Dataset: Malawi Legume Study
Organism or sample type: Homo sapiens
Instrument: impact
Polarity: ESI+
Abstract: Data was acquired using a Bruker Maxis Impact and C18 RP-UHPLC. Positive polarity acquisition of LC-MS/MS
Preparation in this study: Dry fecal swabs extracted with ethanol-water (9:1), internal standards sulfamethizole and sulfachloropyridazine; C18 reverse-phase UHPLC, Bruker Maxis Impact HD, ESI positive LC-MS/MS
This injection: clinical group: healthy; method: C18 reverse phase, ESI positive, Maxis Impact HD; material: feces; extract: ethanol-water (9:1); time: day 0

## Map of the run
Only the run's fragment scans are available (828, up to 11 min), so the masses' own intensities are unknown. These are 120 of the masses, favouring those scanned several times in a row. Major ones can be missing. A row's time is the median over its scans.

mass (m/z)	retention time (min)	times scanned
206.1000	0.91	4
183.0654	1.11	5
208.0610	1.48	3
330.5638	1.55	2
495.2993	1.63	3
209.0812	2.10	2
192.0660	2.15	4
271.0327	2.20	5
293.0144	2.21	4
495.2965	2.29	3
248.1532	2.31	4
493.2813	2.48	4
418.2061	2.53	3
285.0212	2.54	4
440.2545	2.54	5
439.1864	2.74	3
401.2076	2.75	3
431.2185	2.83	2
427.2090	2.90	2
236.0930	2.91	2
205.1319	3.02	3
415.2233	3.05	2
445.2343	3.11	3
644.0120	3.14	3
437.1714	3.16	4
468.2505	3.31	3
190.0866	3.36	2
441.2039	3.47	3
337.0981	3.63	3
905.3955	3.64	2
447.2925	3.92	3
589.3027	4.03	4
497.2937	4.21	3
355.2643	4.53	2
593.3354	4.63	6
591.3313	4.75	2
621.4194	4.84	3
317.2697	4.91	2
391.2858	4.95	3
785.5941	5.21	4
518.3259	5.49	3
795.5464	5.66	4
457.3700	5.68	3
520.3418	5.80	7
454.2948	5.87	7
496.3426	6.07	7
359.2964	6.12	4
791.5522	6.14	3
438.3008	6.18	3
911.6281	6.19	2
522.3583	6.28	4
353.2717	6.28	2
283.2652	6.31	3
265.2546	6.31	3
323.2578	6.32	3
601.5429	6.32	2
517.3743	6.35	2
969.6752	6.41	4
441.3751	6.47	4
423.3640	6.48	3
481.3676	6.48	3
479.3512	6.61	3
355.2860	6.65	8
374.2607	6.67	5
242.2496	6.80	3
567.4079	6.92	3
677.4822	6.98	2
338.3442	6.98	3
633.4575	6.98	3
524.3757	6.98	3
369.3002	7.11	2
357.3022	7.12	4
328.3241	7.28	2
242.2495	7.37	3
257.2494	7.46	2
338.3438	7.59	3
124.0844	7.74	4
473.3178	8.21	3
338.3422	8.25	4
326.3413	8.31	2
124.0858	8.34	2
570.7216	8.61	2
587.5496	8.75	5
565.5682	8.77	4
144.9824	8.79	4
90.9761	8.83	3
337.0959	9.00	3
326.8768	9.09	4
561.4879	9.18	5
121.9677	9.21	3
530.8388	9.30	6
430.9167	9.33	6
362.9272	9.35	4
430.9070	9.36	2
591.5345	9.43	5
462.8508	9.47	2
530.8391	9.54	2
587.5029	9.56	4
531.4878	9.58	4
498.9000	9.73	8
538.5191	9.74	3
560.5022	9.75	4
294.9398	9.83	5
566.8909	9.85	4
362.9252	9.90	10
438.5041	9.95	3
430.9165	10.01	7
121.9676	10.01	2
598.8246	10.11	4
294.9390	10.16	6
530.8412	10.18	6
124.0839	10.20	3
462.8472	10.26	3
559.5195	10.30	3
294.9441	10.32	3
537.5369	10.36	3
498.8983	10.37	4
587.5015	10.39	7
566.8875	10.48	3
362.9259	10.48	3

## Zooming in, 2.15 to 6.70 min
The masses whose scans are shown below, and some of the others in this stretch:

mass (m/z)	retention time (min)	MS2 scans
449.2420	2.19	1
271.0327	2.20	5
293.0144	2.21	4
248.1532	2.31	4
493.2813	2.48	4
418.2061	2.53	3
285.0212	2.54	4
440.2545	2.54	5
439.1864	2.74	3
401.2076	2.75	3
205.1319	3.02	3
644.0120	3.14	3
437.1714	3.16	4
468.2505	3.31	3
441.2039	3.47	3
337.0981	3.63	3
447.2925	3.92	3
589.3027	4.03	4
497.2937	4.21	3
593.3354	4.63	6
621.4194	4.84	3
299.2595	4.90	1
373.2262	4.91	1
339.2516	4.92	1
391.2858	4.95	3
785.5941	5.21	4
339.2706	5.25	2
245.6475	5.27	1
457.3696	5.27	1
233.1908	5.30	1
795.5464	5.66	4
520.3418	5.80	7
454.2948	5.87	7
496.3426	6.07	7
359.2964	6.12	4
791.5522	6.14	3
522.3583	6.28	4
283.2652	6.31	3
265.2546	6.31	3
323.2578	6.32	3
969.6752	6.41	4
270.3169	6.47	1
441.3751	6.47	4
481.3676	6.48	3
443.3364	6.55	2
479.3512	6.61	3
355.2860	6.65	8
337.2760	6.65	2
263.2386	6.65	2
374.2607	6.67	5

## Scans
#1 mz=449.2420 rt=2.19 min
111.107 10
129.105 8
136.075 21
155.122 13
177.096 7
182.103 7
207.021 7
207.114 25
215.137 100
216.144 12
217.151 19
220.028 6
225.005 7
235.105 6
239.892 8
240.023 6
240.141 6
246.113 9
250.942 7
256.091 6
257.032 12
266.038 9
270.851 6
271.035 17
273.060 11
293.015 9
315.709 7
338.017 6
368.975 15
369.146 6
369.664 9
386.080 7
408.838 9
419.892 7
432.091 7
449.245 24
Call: Ion formula probably C22H33N4O6+. This scan alone may not settle the call.

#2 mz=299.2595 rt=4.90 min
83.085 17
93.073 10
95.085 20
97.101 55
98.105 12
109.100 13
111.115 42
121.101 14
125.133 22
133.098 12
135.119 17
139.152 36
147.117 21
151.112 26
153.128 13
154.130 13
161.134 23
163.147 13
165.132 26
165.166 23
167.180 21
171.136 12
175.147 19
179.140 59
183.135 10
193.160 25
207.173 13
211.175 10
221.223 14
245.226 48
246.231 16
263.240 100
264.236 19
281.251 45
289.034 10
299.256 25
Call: Composition C18H35O3+; not identified further. This scan alone may not settle the call.

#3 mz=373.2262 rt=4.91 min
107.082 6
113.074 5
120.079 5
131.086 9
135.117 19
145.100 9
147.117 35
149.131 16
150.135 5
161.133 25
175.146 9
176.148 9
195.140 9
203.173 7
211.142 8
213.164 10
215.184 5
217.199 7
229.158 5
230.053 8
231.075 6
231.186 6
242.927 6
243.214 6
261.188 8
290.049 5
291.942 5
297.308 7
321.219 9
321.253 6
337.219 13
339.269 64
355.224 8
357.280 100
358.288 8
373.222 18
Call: By mass alone: 161.133 C12H17+, 147.117 C11H15+, 135.117 C10H15+, 131.086 C10H11+. No formula scored well. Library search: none.

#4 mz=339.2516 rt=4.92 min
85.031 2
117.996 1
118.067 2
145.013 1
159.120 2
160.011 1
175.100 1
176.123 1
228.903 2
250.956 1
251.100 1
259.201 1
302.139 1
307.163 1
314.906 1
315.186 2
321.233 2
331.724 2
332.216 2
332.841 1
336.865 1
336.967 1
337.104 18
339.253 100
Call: Ion formula probably C18H36NaO4+. This scan alone may not settle the call.

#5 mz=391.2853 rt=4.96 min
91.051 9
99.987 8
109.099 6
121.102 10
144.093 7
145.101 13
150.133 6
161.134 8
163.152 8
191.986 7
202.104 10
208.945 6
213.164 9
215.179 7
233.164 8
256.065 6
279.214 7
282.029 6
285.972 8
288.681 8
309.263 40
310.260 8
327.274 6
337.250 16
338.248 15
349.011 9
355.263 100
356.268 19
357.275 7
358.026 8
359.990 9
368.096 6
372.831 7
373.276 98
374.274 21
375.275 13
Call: Composition C24H39O4+; not identified further. This scan alone may not settle the call. (p = 0.93).
Assigned peaks: m/z 121.102 C9H13+; m/z 145.101 C11H13+; m/z 161.134 C12H17+; m/z 213.164 C16H21+; m/z 215.179 C16H23+; m/z 337.250 C24H33O+ (3 H2O lost); m/z 355.263 C24H35O2+ (2 H2O lost); m/z 373.276 C24H37O3+ (H2O lost)

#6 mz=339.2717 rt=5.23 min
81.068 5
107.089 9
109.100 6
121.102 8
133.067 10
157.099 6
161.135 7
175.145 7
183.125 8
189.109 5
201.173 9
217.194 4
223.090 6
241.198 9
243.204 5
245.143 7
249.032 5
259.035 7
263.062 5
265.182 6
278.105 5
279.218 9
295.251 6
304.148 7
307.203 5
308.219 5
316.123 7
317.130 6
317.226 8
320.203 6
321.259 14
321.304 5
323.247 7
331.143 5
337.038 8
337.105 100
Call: Mass differences fit H2O to 321.259. By mass alone: 121.102 C9H13+. No formula scored well. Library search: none.

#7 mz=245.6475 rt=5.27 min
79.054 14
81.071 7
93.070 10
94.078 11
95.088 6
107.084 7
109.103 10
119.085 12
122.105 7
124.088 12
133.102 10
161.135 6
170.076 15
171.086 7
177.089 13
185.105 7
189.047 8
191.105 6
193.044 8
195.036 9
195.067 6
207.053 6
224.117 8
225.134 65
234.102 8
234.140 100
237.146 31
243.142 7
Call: No formula scored well. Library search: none.

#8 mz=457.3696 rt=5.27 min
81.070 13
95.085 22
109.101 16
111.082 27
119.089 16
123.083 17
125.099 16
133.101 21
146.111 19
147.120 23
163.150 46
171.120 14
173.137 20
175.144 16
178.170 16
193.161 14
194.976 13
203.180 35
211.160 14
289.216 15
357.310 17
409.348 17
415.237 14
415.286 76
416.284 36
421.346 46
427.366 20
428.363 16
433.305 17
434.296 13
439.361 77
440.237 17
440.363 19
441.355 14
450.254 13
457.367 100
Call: Composition C30H49O3+; not identified further.

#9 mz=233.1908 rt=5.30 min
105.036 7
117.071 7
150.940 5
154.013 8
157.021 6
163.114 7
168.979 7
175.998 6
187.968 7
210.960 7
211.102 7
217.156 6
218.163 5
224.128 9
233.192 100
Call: Ion formula probably C16H25O+. This scan alone may not settle the call.

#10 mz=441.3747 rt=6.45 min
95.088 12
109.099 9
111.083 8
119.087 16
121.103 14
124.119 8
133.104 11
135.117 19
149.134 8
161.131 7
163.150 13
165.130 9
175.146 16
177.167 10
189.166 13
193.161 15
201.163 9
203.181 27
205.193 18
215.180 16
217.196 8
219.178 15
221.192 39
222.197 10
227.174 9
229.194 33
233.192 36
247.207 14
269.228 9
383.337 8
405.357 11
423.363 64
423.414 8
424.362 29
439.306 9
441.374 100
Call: Composition C30H49O2+; not identified further. This scan alone may not settle the call.

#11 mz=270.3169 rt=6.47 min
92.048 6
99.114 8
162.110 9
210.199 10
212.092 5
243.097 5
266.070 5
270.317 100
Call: Ion formula probably C18H40N+. This scan alone may not settle the call.

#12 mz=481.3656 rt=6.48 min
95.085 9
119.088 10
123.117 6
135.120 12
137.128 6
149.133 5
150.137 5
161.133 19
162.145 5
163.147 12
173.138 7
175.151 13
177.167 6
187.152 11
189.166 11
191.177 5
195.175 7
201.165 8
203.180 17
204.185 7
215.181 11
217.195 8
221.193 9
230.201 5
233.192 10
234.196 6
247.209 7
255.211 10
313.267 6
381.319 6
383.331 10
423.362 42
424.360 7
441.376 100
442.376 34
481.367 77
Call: Ion C30H50NaO3+, likely [M+Na]+ of C30H50O3; structure open. (p = 0.82).
Assigned peaks: m/z 95.085 C7H11+; m/z 123.117 C9H15+; m/z 149.133 C11H17+; m/z 161.133 C12H17+; m/z 163.147 C12H19+; m/z 195.175 C13H23O+; m/z 201.165 C15H21+; m/z 203.180 C15H23+; m/z 215.181 C16H23+; m/z 217.195 C16H25+; m/z 255.211 C19H27+; m/z 441.376 C30H49O2+ (HNaO lost); m/z 481.367 precursor

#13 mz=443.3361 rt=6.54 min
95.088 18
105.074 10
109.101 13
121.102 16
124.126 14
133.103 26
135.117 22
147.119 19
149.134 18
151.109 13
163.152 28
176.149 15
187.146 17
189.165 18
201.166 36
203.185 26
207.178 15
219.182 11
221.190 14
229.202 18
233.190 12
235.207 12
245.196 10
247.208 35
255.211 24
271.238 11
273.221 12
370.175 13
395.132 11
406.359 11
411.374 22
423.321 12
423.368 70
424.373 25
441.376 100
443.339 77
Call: By mass alone: 149.134 C11H17+, 135.117 C10H15+, 121.102 C9H13+, 109.101 C8H13+. No formula scored well. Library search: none.

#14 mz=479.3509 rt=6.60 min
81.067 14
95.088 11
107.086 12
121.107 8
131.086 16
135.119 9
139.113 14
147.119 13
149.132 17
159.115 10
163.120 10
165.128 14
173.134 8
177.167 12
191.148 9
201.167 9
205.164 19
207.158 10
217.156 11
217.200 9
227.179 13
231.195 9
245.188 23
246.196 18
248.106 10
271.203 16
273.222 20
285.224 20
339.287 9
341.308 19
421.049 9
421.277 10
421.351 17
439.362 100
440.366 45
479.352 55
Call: Composition C30H48NaO3+; not identified further. This ion alone may not settle the call. (p = 0.96).
Assigned peaks: m/z 107.086 C8H11+; m/z 131.086 C10H11+; m/z 139.113 C9H15O+; m/z 149.132 C11H17+; m/z 165.128 C11H17O+; m/z 217.156 C13H22NaO+; m/z 231.195 C13H27O3+; m/z 245.188 C15H26NaO+; m/z 271.203 C17H28NaO+; m/z 273.222 C19H29O+; m/z 285.224 C20H29O+; m/z 339.287 C19H40NaO3+; m/z 479.352 precursor

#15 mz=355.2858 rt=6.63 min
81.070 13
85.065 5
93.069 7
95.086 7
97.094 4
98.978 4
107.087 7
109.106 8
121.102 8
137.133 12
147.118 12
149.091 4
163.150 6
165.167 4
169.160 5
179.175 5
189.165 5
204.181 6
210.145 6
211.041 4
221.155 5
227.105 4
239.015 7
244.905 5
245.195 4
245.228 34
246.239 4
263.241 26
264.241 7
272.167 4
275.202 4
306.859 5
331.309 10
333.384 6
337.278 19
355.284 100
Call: Likely the lipid MG 18:2 (C21H38O4, [M+H]+).

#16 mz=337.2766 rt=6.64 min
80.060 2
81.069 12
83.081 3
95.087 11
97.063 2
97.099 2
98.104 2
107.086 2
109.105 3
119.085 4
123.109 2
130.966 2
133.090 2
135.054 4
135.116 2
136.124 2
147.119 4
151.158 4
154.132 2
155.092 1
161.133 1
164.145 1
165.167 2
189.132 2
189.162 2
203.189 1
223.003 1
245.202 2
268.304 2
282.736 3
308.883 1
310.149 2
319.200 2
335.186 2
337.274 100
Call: Composition C21H37O3+; not identified further. This scan alone may not settle the call.

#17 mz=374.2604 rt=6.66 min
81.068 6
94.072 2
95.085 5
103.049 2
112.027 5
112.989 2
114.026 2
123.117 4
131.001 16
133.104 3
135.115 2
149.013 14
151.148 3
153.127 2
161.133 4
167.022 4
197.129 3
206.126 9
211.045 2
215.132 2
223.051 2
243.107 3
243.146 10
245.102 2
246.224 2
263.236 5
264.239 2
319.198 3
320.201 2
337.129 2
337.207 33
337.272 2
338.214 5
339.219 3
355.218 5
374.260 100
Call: By mass alone: 161.133 C12H17+, 123.117 C9H15+, 103.049 C3H7N2O2+, 95.085 C7H11+. No formula scored well. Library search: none.

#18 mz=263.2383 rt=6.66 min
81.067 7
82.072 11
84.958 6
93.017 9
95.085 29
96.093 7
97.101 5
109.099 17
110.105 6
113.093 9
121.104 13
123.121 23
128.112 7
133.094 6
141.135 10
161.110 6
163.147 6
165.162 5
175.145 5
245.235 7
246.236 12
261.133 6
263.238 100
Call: Composition C18H31O+; not identified further. Possibly formed in the source.

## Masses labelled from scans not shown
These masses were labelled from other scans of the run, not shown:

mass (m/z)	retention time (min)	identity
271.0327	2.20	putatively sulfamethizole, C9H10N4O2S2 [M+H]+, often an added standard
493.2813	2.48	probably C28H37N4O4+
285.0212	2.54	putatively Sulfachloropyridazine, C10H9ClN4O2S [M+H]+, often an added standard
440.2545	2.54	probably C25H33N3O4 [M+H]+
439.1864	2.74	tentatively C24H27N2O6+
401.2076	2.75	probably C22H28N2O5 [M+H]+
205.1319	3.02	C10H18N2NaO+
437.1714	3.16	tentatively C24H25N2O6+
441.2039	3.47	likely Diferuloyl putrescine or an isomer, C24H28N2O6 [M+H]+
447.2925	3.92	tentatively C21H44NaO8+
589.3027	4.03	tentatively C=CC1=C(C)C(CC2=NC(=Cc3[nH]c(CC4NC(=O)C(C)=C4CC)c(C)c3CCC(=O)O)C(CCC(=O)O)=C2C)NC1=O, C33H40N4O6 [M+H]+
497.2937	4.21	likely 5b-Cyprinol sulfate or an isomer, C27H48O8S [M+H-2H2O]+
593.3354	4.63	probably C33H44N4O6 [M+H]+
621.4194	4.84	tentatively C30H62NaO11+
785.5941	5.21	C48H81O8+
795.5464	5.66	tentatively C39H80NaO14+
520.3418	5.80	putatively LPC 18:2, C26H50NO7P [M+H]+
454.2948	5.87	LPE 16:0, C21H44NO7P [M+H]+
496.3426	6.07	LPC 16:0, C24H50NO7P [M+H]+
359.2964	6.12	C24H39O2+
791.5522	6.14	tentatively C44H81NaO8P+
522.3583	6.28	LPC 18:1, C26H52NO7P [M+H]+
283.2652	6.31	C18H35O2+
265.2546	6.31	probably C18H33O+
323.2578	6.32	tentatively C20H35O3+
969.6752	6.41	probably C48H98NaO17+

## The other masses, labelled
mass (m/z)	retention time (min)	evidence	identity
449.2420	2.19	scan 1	tentatively C22H33N4O6+
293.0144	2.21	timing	probably [M+Na]+ of the molecule that gives 271.0327 (putatively sulfamethizole), often an added standard
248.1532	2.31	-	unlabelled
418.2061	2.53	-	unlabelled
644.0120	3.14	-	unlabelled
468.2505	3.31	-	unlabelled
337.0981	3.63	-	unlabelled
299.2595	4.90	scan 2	probably C18H35O3+
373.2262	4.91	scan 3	unlabelled
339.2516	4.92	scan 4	tentatively C18H36NaO4+
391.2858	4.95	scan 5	probably C24H39O4+
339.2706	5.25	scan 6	unlabelled
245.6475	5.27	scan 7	unlabelled
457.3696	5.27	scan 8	probably C30H49O3+
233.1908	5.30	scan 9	tentatively C16H25O+
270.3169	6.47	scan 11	tentatively C18H40N+
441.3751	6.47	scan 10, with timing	probably [M+H-H2O]+ of the molecule that gives 481.3676 (C30H50O3)
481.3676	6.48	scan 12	probably C30H50O3 [M+Na]+
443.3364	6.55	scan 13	unlabelled
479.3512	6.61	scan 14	probably C30H48NaO3+
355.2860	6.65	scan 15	likely MG 18:2, C21H38O4 [M+H]+
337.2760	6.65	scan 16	probably C21H37O3+
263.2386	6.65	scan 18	probably C18H31O+
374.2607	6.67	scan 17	unlabelled

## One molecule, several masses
- At 2.20 min, 2 masses probably come from one molecule, putatively sulfamethizole (C9H10N4O2S2), often an added standard: 271.0327 [M+H]+ and 293.0144 [M+Na]+.
- At 6.48 min, 2 masses probably come from one molecule, C30H50O3: 481.3676 [M+Na]+ and 441.3751 [M+H-H2O]+.